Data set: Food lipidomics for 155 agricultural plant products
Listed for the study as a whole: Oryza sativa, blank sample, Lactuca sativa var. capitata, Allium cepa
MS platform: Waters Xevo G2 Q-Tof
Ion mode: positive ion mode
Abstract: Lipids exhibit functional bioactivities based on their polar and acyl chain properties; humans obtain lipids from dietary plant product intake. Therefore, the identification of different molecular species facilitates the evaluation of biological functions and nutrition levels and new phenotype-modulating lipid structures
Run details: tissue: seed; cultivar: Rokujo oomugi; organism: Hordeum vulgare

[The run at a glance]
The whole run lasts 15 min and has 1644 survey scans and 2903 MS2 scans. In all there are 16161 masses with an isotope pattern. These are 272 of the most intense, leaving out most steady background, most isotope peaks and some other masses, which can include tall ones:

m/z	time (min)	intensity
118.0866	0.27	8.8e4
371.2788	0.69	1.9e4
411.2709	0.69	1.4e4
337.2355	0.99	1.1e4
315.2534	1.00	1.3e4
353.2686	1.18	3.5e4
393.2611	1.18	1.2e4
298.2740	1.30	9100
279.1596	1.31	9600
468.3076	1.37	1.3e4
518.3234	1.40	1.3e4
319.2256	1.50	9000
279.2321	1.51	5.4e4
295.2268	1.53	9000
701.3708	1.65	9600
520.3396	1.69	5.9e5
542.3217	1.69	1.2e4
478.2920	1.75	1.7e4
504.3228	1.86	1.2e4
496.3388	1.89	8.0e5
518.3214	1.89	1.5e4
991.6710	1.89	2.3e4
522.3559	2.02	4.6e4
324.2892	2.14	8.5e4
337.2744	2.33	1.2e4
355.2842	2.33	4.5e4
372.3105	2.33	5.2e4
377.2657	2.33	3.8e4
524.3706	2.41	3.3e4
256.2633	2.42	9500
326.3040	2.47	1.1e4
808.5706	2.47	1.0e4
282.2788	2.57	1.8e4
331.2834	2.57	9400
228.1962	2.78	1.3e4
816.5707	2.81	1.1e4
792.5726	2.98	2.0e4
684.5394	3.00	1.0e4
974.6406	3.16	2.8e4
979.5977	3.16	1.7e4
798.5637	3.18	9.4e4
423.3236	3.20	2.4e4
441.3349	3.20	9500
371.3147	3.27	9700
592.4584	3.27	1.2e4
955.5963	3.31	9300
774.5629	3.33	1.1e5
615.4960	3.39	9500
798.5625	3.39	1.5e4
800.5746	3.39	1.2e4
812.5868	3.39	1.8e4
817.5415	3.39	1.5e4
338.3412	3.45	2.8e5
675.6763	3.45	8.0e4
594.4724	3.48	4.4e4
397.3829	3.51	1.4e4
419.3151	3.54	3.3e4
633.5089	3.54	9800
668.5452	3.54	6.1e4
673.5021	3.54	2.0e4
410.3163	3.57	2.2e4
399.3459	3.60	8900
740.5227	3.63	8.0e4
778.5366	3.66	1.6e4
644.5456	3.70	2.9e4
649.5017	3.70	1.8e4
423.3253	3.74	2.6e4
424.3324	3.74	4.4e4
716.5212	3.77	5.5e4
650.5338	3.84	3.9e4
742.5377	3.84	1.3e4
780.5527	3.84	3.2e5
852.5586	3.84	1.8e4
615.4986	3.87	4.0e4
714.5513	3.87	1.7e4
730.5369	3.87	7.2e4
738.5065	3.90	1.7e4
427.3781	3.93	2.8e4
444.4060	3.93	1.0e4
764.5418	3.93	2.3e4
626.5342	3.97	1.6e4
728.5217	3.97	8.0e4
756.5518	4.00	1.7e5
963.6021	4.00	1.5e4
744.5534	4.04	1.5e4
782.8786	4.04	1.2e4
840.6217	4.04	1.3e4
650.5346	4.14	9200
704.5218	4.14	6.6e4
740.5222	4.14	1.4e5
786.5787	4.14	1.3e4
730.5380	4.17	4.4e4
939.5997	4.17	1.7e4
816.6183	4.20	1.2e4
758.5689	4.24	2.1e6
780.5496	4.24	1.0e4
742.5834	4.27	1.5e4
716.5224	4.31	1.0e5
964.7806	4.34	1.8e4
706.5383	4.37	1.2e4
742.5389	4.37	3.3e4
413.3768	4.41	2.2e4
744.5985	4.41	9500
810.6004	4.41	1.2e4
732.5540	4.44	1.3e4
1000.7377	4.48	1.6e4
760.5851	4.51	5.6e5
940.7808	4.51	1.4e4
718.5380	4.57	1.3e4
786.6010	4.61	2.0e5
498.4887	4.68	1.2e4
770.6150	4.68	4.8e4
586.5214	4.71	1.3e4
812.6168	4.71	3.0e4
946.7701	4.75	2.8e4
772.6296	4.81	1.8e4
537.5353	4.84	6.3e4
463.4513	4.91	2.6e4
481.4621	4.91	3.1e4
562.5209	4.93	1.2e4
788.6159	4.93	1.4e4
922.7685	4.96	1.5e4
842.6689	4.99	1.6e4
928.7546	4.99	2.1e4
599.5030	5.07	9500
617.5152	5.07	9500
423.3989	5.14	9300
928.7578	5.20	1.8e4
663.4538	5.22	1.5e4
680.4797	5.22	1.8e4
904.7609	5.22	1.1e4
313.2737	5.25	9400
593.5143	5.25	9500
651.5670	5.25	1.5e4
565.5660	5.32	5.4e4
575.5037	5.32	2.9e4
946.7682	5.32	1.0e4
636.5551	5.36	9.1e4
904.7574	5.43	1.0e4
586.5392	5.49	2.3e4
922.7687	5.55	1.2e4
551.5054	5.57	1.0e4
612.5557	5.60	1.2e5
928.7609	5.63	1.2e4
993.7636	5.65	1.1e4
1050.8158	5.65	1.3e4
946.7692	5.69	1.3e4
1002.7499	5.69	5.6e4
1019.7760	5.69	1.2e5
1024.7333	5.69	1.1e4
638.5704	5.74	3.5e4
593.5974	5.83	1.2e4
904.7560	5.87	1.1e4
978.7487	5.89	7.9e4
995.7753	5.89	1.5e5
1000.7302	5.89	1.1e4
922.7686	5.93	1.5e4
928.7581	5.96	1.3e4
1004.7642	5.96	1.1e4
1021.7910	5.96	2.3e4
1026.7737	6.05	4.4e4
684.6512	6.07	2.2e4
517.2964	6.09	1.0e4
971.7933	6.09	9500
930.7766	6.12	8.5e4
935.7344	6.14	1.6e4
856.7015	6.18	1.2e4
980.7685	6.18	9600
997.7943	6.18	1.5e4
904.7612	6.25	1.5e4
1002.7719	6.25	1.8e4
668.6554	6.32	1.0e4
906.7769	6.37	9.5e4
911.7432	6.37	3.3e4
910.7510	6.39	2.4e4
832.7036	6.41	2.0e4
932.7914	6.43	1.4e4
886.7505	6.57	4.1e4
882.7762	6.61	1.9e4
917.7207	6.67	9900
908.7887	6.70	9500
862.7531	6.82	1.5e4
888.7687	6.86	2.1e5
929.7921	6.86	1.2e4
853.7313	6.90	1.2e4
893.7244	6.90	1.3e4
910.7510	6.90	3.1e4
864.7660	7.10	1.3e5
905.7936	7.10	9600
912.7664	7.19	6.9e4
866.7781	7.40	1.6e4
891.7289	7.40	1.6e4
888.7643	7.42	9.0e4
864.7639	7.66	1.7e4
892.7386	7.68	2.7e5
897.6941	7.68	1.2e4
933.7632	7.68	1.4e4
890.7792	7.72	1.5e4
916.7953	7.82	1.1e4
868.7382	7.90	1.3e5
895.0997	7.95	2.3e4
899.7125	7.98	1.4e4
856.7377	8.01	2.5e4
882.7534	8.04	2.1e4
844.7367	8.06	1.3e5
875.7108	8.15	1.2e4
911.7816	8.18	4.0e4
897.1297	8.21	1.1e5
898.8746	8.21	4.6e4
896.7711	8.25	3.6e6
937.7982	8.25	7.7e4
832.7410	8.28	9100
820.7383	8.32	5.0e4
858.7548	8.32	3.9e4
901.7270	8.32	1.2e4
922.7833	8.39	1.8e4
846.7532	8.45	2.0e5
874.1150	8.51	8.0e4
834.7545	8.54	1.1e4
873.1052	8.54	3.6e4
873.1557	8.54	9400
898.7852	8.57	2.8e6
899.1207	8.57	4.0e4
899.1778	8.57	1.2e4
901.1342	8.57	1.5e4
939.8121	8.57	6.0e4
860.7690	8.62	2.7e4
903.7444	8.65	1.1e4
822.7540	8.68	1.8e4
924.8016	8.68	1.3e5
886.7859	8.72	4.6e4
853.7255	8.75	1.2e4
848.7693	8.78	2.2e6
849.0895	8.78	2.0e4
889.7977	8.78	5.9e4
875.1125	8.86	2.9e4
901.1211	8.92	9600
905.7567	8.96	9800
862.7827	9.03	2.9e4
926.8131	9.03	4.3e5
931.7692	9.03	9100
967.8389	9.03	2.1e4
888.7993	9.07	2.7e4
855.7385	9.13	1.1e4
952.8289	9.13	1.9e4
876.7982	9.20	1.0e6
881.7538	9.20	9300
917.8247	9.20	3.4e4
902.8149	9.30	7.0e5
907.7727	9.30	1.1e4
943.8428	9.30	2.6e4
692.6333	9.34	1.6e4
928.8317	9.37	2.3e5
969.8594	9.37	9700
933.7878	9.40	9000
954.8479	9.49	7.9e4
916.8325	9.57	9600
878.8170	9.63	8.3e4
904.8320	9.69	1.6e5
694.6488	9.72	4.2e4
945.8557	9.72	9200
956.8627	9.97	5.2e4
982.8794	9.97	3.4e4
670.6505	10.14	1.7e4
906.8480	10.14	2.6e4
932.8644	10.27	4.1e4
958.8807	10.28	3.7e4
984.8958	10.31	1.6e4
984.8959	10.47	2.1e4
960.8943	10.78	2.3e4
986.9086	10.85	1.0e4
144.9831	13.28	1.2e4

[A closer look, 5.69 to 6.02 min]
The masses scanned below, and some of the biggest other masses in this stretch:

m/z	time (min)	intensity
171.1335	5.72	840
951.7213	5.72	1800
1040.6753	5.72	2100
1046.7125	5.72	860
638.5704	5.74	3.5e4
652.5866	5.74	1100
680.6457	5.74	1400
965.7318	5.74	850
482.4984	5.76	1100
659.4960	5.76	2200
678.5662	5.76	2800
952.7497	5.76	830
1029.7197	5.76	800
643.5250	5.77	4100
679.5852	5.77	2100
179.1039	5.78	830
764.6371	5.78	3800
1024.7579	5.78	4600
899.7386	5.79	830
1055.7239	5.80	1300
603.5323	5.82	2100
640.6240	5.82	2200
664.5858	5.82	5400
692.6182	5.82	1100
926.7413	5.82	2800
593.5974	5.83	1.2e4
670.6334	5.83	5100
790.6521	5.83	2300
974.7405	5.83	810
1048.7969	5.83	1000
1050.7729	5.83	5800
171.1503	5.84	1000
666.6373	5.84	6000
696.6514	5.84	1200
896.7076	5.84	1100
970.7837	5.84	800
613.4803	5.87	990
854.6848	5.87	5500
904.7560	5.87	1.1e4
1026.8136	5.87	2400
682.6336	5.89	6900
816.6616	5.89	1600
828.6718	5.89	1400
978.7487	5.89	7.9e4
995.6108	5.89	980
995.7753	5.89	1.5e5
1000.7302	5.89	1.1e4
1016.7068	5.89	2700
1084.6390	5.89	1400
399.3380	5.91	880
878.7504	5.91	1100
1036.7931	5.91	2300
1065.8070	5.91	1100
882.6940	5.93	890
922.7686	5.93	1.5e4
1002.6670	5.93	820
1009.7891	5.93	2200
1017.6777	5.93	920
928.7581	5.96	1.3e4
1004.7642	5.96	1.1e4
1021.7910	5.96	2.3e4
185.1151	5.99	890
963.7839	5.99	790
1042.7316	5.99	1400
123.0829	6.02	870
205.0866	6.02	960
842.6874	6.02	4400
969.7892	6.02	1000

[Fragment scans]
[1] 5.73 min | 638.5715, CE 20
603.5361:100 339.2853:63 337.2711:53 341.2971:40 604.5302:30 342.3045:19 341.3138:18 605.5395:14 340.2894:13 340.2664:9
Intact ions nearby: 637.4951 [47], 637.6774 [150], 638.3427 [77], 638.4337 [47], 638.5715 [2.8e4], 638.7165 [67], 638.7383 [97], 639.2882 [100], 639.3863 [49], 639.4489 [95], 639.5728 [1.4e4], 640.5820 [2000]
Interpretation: Ion formula C39H76NO5+; adduct and structure open.

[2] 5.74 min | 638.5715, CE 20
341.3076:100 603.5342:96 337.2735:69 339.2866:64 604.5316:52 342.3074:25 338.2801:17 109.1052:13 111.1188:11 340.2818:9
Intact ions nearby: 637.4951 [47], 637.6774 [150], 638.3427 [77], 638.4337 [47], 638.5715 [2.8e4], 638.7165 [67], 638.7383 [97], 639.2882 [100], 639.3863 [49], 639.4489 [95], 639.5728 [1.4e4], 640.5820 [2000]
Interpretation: Ion formula C39H76NO5+; adduct and structure open.

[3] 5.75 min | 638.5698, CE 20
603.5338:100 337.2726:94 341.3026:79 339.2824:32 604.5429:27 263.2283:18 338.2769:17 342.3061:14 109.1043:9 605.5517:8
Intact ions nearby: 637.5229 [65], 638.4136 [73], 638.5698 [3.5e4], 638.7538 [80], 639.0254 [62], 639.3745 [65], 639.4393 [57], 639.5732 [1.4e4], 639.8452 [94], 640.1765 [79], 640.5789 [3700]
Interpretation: Lipid: DG 18:0_18:2 (C39H72O5, [M+NH4]+).

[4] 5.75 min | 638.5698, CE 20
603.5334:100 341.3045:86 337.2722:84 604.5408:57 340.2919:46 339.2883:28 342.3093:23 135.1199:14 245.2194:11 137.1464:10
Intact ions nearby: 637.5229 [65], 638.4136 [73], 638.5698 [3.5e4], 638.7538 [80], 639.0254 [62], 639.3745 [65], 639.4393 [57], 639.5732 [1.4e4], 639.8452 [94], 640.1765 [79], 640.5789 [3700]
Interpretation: Fragment formulas: 603.5334 C39H71O4+, 341.3045 C21H41O3+, 337.2722 C21H37O3+. diacylglycerol; DG 36:2; C39H72O5; [M+NH4]+.

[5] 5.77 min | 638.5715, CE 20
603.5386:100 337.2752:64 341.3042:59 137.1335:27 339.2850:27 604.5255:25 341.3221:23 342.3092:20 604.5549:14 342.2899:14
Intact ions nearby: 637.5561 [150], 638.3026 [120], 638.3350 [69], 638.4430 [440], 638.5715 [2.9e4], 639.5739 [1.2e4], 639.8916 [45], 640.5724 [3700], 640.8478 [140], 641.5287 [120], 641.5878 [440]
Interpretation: Ion formula C39H76NO5+; adduct and structure open. A better scan would help confirm this.

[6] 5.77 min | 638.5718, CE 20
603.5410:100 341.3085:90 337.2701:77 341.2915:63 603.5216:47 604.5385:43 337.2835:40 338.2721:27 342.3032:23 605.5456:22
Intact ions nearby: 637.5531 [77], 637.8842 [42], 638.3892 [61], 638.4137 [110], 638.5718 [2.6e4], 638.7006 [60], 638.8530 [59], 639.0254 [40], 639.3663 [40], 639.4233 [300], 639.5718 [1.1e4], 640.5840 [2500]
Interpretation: Best ion formula, uncertain: C39H76NO5+. A better scan would help confirm this.

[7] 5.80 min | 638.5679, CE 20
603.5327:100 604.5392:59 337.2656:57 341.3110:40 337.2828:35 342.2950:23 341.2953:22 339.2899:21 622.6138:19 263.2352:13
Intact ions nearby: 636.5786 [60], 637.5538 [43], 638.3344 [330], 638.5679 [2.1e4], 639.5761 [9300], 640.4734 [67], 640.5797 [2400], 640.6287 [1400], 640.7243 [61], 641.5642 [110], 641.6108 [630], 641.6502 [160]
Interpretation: Best ion formula, uncertain: C39H76NO5+.

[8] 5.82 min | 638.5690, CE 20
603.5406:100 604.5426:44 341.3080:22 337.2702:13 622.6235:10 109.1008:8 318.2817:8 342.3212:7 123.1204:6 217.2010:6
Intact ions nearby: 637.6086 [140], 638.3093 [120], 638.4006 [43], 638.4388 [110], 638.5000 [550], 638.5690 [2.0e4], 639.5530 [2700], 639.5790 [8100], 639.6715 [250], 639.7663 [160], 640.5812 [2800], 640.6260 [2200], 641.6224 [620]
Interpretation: Ion formula C39H76NO5+; adduct and structure open. A better scan would help confirm this.

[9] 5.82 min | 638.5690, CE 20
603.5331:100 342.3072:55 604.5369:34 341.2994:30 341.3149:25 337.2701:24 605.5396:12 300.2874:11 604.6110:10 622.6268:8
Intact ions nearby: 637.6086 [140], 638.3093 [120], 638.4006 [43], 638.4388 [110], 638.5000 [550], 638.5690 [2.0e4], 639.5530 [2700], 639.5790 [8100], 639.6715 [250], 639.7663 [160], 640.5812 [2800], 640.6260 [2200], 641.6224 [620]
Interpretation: C39H76NO5+; most likely C39H72O5 as [M+NH4]+. No structure assigned.

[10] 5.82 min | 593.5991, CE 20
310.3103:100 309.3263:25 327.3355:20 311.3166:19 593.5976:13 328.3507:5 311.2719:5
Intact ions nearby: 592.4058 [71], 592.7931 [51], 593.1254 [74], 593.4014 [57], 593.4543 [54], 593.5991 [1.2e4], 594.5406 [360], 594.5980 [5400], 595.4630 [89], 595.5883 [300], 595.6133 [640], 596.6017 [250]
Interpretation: Assigned product ions: 327.3355 C20H43N2O+, 310.3103 C20H40NO+, 309.3263 C20H41N2+. [M+H]+ of C38H76N2O2; probably CCCCCCCCCCCCCCCCCC(=O)NCCNC(=O)CCCCCCCCCCCCCCCCC or a near isomer.

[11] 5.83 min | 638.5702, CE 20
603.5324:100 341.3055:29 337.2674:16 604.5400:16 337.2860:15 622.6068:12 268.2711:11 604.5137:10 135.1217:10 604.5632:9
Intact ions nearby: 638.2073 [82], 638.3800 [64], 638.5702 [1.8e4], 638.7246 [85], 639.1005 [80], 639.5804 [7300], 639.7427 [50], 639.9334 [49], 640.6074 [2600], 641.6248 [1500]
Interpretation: Fragment formulas: 603.5324 C39H71O4+, 341.3055 C21H41O3+. C39H76NO5+; most likely C39H72O5 as [M+NH4]+. No structure assigned.

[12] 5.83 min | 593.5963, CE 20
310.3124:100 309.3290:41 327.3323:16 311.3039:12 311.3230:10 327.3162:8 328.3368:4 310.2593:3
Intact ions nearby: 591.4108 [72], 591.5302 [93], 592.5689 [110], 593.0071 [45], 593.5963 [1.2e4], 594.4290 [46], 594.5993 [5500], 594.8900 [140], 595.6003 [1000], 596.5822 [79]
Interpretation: [M+H]+ of C38H76N2O2; probably CCCCCCCCCCCCCCCCCC(=O)NCCNC(=O)CCCCCCCCCCCCCCCCC or a near isomer.

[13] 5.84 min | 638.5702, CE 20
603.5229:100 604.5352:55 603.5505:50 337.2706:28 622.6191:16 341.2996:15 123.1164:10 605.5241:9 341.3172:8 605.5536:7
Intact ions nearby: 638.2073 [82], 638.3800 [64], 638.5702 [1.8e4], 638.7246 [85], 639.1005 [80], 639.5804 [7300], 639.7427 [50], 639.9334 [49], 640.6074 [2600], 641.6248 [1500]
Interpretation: Assigned product ions: 604.5352 C38H70NO4+, 123.1164 C9H15+. Ion formula C39H76NO5+; adduct and structure open.

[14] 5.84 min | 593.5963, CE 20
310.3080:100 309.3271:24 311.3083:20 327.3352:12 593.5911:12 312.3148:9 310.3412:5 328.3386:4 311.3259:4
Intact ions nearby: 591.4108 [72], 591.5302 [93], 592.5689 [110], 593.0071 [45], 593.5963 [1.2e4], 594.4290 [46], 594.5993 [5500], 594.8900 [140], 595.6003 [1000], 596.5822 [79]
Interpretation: [M+H]+ of C38H76N2O2; probably CCCCCCCCCCCCCCCCCC(=O)NCCNC(=O)CCCCCCCCCCCCCCCCC or a near isomer. Likely class: Fatty Acyls.

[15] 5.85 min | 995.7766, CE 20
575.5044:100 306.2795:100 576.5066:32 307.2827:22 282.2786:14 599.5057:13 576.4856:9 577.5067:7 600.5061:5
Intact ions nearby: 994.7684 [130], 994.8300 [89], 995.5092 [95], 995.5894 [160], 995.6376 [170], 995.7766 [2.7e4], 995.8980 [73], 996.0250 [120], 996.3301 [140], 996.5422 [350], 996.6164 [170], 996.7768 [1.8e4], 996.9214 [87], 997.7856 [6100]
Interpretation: Fragment formulas: 306.2795 C20H36NO+, 282.2786 C18H36NO+. C57H108N2O9P+; most likely C57H104NO9P as [M+NH4]+. No structure assigned. Likely class: Glycerophospholipids.

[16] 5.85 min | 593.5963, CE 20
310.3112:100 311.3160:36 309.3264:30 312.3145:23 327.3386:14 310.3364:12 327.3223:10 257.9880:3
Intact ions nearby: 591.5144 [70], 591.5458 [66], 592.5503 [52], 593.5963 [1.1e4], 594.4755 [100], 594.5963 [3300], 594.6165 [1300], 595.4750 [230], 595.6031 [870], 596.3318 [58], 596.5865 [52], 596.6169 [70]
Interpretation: [M+H]+ of C38H76N2O2; probably CCCCCCCCCCCCCCCCCC(=O)NCCNC(=O)CCCCCCCCCCCCCCCCC or a near isomer.

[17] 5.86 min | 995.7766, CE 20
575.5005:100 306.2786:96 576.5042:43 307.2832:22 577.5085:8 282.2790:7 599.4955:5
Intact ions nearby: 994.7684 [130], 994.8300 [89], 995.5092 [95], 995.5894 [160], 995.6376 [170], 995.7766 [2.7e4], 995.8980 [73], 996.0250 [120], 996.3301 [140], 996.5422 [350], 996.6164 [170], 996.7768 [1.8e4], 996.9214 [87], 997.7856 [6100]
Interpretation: C57H108N2O9P+; most likely C57H104NO9P as [M+NH4]+. No structure assigned.

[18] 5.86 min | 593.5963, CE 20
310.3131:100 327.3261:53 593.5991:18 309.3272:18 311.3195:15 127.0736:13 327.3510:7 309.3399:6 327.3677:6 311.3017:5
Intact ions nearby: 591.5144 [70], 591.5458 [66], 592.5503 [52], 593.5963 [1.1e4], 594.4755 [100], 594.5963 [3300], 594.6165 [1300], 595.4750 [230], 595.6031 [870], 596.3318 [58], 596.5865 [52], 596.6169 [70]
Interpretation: [M+H]+ of C38H76N2O2; a weak lead is CCCCCCCCCCCCCCCCCC(=O)NCCNC(=O)CCCCCCCCCCCCCCCCC or something close to it.

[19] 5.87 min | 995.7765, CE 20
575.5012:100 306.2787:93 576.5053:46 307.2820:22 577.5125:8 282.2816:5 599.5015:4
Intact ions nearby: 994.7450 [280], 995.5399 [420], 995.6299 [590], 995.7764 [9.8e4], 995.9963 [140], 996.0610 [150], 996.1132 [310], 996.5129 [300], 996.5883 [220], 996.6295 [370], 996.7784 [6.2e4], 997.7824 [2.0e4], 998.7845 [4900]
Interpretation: C57H108N2O9P+; most likely C57H104NO9P as [M+NH4]+. No structure assigned.

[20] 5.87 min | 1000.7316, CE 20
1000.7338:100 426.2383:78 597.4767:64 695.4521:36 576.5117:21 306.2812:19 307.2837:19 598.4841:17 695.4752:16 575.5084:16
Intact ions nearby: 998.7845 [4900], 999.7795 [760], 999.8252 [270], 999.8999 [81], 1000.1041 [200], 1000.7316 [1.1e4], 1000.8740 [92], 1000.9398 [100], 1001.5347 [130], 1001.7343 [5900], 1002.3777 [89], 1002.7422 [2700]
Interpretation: Comes out with scan 15, and together they fit one molecule, C57H104NO9P, as [M+NH4]+ there and [M+Na]+ here. [M+Na]+ of C57H104NO9P; a weak lead is CCCCCC=CCC=CCCCCCCCCCC(=O)OCC(COP(=O)(O)OCCNC(=O)CCCCCCCC=CCC=CCCCCC)OC(=O)CCCCCCCCCCCCC or something close to it. This ion alone may not settle the call.

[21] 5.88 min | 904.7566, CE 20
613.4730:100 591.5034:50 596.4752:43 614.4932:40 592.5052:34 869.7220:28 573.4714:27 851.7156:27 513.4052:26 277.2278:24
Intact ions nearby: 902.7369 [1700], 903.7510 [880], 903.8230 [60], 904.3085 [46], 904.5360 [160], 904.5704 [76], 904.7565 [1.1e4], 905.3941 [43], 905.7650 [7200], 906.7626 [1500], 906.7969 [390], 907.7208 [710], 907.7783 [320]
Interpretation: Best ion formula, uncertain: C55H102NO8+. This spectrum alone may not be enough to confirm it.

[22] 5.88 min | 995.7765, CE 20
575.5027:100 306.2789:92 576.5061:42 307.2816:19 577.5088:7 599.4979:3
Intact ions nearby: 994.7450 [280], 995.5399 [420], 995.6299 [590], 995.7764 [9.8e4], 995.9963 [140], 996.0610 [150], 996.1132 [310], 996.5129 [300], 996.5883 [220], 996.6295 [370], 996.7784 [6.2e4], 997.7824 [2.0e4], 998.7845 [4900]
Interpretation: Comes out with scan 20, and the two masses fit one molecule, C57H104NO9P, as [M+Na]+ there and [M+NH4]+ here. The ion is then C57H108N2O9P+.

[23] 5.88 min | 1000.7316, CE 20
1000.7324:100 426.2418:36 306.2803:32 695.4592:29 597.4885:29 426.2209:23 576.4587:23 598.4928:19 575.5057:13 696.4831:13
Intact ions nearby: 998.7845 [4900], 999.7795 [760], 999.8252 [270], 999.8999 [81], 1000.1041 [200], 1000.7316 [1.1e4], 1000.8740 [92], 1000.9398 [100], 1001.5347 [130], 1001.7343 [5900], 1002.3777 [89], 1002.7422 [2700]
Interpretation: Appears at about the same time as scan 15, and together they fit one molecule, C57H104NO9P, as [M+NH4]+ there and [M+Na]+ here. [M+Na]+ of C57H104NO9P; a weak lead is CCCCCC=CCC=CCCCCCCCCCC(=O)OCC(COP(=O)(O)OCCNC(=O)CCCCCCCC=CCC=CCCCCC)OC(=O)CCCCCCCCCCCCC or something close to it. This ion alone may not settle the call.

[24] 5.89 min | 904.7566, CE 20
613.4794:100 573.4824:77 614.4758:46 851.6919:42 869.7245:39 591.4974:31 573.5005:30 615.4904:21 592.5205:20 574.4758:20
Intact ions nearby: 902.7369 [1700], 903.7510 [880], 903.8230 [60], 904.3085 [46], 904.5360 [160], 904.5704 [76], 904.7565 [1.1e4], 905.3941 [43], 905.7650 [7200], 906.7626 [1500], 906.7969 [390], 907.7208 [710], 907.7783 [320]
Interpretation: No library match. Formula: undetermined. Losses from the precursor: H2O + NH3 to 869.7245.

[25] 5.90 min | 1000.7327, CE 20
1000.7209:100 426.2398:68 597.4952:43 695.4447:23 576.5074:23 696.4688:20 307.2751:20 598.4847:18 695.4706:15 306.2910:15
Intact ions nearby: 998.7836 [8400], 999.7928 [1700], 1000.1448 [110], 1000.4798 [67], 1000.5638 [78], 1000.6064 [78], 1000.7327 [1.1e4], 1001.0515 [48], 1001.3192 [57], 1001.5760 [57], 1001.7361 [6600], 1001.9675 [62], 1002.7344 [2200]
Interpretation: Appears at about the same time as scan 15, and together they fit one molecule, C57H104NO9P, as [M+NH4]+ there and [M+Na]+ here. [M+Na]+ of C57H104NO9P; a weak lead is CCCCCC=CCC=CCCCCCCCCCC(=O)OCC(COP(=O)(O)OCCNC(=O)CCCCCCCC=CCC=CCCCCC)OC(=O)CCCCCCCCCCCCC or something close to it. This ion alone may not settle the call.

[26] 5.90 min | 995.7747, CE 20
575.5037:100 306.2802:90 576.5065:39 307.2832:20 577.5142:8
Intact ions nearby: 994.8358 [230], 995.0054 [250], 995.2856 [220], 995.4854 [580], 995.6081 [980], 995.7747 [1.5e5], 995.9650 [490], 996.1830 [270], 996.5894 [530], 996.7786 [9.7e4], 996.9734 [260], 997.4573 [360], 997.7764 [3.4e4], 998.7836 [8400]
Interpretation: Elutes with scan 20, and the two masses fit one molecule, C57H104NO9P, as [M+Na]+ there and [M+NH4]+ here. So this ion is probably C57H108N2O9P+.

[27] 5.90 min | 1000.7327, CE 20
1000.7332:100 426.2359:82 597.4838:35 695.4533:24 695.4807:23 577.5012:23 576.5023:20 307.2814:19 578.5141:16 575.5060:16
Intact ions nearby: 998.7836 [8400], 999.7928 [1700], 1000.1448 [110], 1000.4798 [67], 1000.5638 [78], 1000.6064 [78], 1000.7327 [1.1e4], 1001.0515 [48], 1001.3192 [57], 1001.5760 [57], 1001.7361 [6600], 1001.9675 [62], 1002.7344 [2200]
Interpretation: Appears at about the same time as scan 15, and the two masses fit one molecule, C57H104NO9P, as [M+NH4]+ there and [M+Na]+ here. [M+Na]+ of C57H104NO9P; a weak lead is CCCCCC=CCC=CCCCCCCCCCC(=O)OCC(COP(=O)(O)OCCNC(=O)CCCCCCCC=CCC=CCCCCC)OC(=O)CCCCCCCCCCCCC or something close to it. This ion alone may not settle the call.

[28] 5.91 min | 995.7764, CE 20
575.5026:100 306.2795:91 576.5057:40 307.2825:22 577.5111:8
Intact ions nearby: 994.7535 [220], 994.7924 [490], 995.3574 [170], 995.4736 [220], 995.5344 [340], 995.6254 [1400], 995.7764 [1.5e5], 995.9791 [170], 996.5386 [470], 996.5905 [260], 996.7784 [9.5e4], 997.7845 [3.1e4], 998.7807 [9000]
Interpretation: Comes out with scan 20, and together they fit one molecule, C57H104NO9P, as [M+Na]+ there and [M+NH4]+ here. That would make the ion C57H108N2O9P+.

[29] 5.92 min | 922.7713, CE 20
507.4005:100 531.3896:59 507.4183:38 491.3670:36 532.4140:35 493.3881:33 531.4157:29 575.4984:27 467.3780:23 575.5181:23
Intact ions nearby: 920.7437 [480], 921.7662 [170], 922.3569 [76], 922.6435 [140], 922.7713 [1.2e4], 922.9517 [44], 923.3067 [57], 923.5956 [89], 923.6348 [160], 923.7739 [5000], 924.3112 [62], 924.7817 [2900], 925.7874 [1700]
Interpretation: Best ion formula, uncertain: C55H104NO9+. This spectrum alone may not be enough to confirm it.

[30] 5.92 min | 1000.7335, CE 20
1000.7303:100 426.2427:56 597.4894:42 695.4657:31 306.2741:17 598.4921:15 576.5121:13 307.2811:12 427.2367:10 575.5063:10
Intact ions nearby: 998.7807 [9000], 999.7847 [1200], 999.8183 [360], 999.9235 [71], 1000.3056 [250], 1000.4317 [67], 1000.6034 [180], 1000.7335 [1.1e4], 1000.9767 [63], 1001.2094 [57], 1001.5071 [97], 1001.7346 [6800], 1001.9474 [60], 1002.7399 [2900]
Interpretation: Appears at about the same time as scan 15, and the two masses fit one molecule, C57H104NO9P, as [M+NH4]+ there and [M+Na]+ here. [M+Na]+ of C57H104NO9P; a weak lead is CCCCCC=CCC=CCCCCCCCCCC(=O)OCC(COP(=O)(O)OCCNC(=O)CCCCCCCC=CCC=CCCCCC)OC(=O)CCCCCCCCCCCCC or something close to it. This ion alone may not settle the call.

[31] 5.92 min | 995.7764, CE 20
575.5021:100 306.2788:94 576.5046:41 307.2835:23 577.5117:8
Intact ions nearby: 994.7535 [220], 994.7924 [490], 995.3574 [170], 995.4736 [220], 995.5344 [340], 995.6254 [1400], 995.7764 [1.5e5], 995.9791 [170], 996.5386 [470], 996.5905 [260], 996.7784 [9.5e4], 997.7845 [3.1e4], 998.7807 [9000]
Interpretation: Comes out with scan 20, and the two masses fit one molecule, C57H104NO9P, as [M+Na]+ there and [M+NH4]+ here. That would make the ion C57H108N2O9P+.

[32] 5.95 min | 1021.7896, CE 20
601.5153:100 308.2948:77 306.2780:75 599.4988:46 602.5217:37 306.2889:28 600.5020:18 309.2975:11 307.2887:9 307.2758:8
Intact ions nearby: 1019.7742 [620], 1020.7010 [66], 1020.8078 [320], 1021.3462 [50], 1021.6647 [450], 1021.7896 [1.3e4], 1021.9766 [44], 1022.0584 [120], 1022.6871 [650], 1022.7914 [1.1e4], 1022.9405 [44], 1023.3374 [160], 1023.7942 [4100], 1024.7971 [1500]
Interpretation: Fragment formulas: 308.2948 C20H38NO+, 306.2780 C20H36NO+. C59H110N2O9P+; most likely C59H106NO9P as [M+NH4]+. No structure assigned.
Structure candidates for C59H106NO9P [M+NH4]+, most likely first: CCCCCC=CCC=CCCCCCCCC(=O)NCCOP(=O)(O)OCC(COC(=O)CCCCCCCC=CCCCCCCCC)OC(=O)CCCCCCCC=CCC=CCCCCC 0.18 | not listed 0.82

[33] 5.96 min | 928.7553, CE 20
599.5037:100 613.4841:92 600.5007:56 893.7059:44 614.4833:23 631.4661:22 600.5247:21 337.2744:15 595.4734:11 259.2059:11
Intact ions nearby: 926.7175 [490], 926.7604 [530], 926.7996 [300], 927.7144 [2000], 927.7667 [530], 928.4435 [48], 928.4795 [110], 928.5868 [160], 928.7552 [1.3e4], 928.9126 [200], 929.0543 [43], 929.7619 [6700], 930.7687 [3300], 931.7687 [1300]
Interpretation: Fragments: 613.4841 C39H65O5+, 600.5007 C38H66NO4+, 599.5037 C39H67O4+. Best ion formula, uncertain: C57H102NO8+.

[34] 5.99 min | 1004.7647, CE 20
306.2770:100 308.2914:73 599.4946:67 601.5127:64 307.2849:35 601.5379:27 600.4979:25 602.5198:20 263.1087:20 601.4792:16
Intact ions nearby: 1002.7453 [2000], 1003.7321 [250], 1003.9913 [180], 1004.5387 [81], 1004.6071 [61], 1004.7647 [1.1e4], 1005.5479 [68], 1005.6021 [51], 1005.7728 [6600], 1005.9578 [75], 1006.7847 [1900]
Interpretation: Elutes with scan 32, and together they fit one molecule, C59H106NO9P, as [M+NH4]+ there and [M+H]+ here. That would make the ion C59H107NO9P+.

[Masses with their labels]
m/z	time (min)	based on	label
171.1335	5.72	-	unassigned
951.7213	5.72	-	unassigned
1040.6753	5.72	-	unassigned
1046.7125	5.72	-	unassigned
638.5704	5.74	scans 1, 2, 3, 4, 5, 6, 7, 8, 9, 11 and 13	DG 18:0_18:2, C39H72O5 [M+NH4]+
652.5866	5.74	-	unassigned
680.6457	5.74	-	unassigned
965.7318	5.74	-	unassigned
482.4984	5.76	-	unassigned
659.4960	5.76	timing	probably [M+K]+ of the molecule that gives 638.5704 (DG 18:0_18:2)
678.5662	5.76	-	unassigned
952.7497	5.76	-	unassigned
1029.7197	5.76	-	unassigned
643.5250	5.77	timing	probably [M+Na]+ of the molecule that gives 638.5704 (DG 18:0_18:2)
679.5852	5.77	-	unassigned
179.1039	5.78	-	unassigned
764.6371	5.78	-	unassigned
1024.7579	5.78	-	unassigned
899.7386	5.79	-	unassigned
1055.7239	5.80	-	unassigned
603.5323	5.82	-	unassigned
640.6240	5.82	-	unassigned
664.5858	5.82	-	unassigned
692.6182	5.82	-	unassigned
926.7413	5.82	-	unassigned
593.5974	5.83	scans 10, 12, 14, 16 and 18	likely CCCCCCCCCCCCCCCCCC(=O)NCCNC(=O)CCCCCCCCCCCCCCCCC or an isomer, C38H76N2O2 [M+H]+, usually a lab contaminant
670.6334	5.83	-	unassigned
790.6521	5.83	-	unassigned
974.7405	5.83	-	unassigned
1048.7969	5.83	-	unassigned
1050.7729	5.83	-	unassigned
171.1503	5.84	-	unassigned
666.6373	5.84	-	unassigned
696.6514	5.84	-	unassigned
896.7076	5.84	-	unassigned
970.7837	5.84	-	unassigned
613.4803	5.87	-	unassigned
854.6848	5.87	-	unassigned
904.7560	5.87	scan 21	tentatively C55H102NO8+
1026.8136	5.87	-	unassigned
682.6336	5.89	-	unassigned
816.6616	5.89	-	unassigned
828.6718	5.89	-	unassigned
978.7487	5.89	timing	probably [M+H]+ of the molecule that gives 1000.7302 (C57H104NO9P)
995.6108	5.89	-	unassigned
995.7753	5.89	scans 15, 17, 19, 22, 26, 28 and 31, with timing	probably [M+NH4]+ of the molecule that gives 1000.7302 (C57H104NO9P)
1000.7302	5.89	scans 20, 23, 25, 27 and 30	tentatively CCCCCC=CCC=CCCCCCCCCCC(=O)OCC(COP(=O)(O)OCCNC(=O)CCCCCCCC=CCC=CCCCCC)OC(=O)CCCCCCCCCCCCC or an isomer, C57H104NO9P [M+Na]+
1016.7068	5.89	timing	probably [M+K]+ of the molecule that gives 1000.7302 (C57H104NO9P)
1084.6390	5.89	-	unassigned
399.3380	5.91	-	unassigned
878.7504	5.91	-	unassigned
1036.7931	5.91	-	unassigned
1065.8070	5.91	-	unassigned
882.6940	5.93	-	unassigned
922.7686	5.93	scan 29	tentatively C55H104NO9+
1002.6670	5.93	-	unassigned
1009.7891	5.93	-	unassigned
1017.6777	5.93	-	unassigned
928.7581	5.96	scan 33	tentatively C57H102NO8+
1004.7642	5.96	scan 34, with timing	probably [M+H]+ of the molecule that gives 1021.7910 (C59H106NO9P)
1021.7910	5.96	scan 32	probably C59H106NO9P [M+NH4]+
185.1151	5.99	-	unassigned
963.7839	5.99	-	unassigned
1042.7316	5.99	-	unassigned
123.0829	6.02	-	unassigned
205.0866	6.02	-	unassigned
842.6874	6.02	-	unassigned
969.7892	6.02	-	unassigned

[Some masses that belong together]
- At 5.74 min, 3 masses probably come from one molecule, DG 18:0_18:2 (C39H72O5): 638.5704 [M+NH4]+, 643.5250 [M+Na]+ and 659.4960 [M+K]+.
- At 5.89 min, 4 masses probably come from one molecule, tentatively CCCCCC=CCC=CCCCCCCCCCC(=O)OCC(COP(=O)(O)OCCNC(=O)CCCCCCCC=CCC=CCCCCC)OC(=O)CCCCCCCCCCCCC or an isomer (C57H104NO9P): 1000.7302 [M+Na]+, 978.7487 [M+H]+, 995.7753 [M+NH4]+ and 1016.7068 [M+K]+.
- At 5.96 min, 2 masses probably come from one molecule, C59H106NO9P: 1021.7910 [M+NH4]+ and 1004.7642 [M+H]+.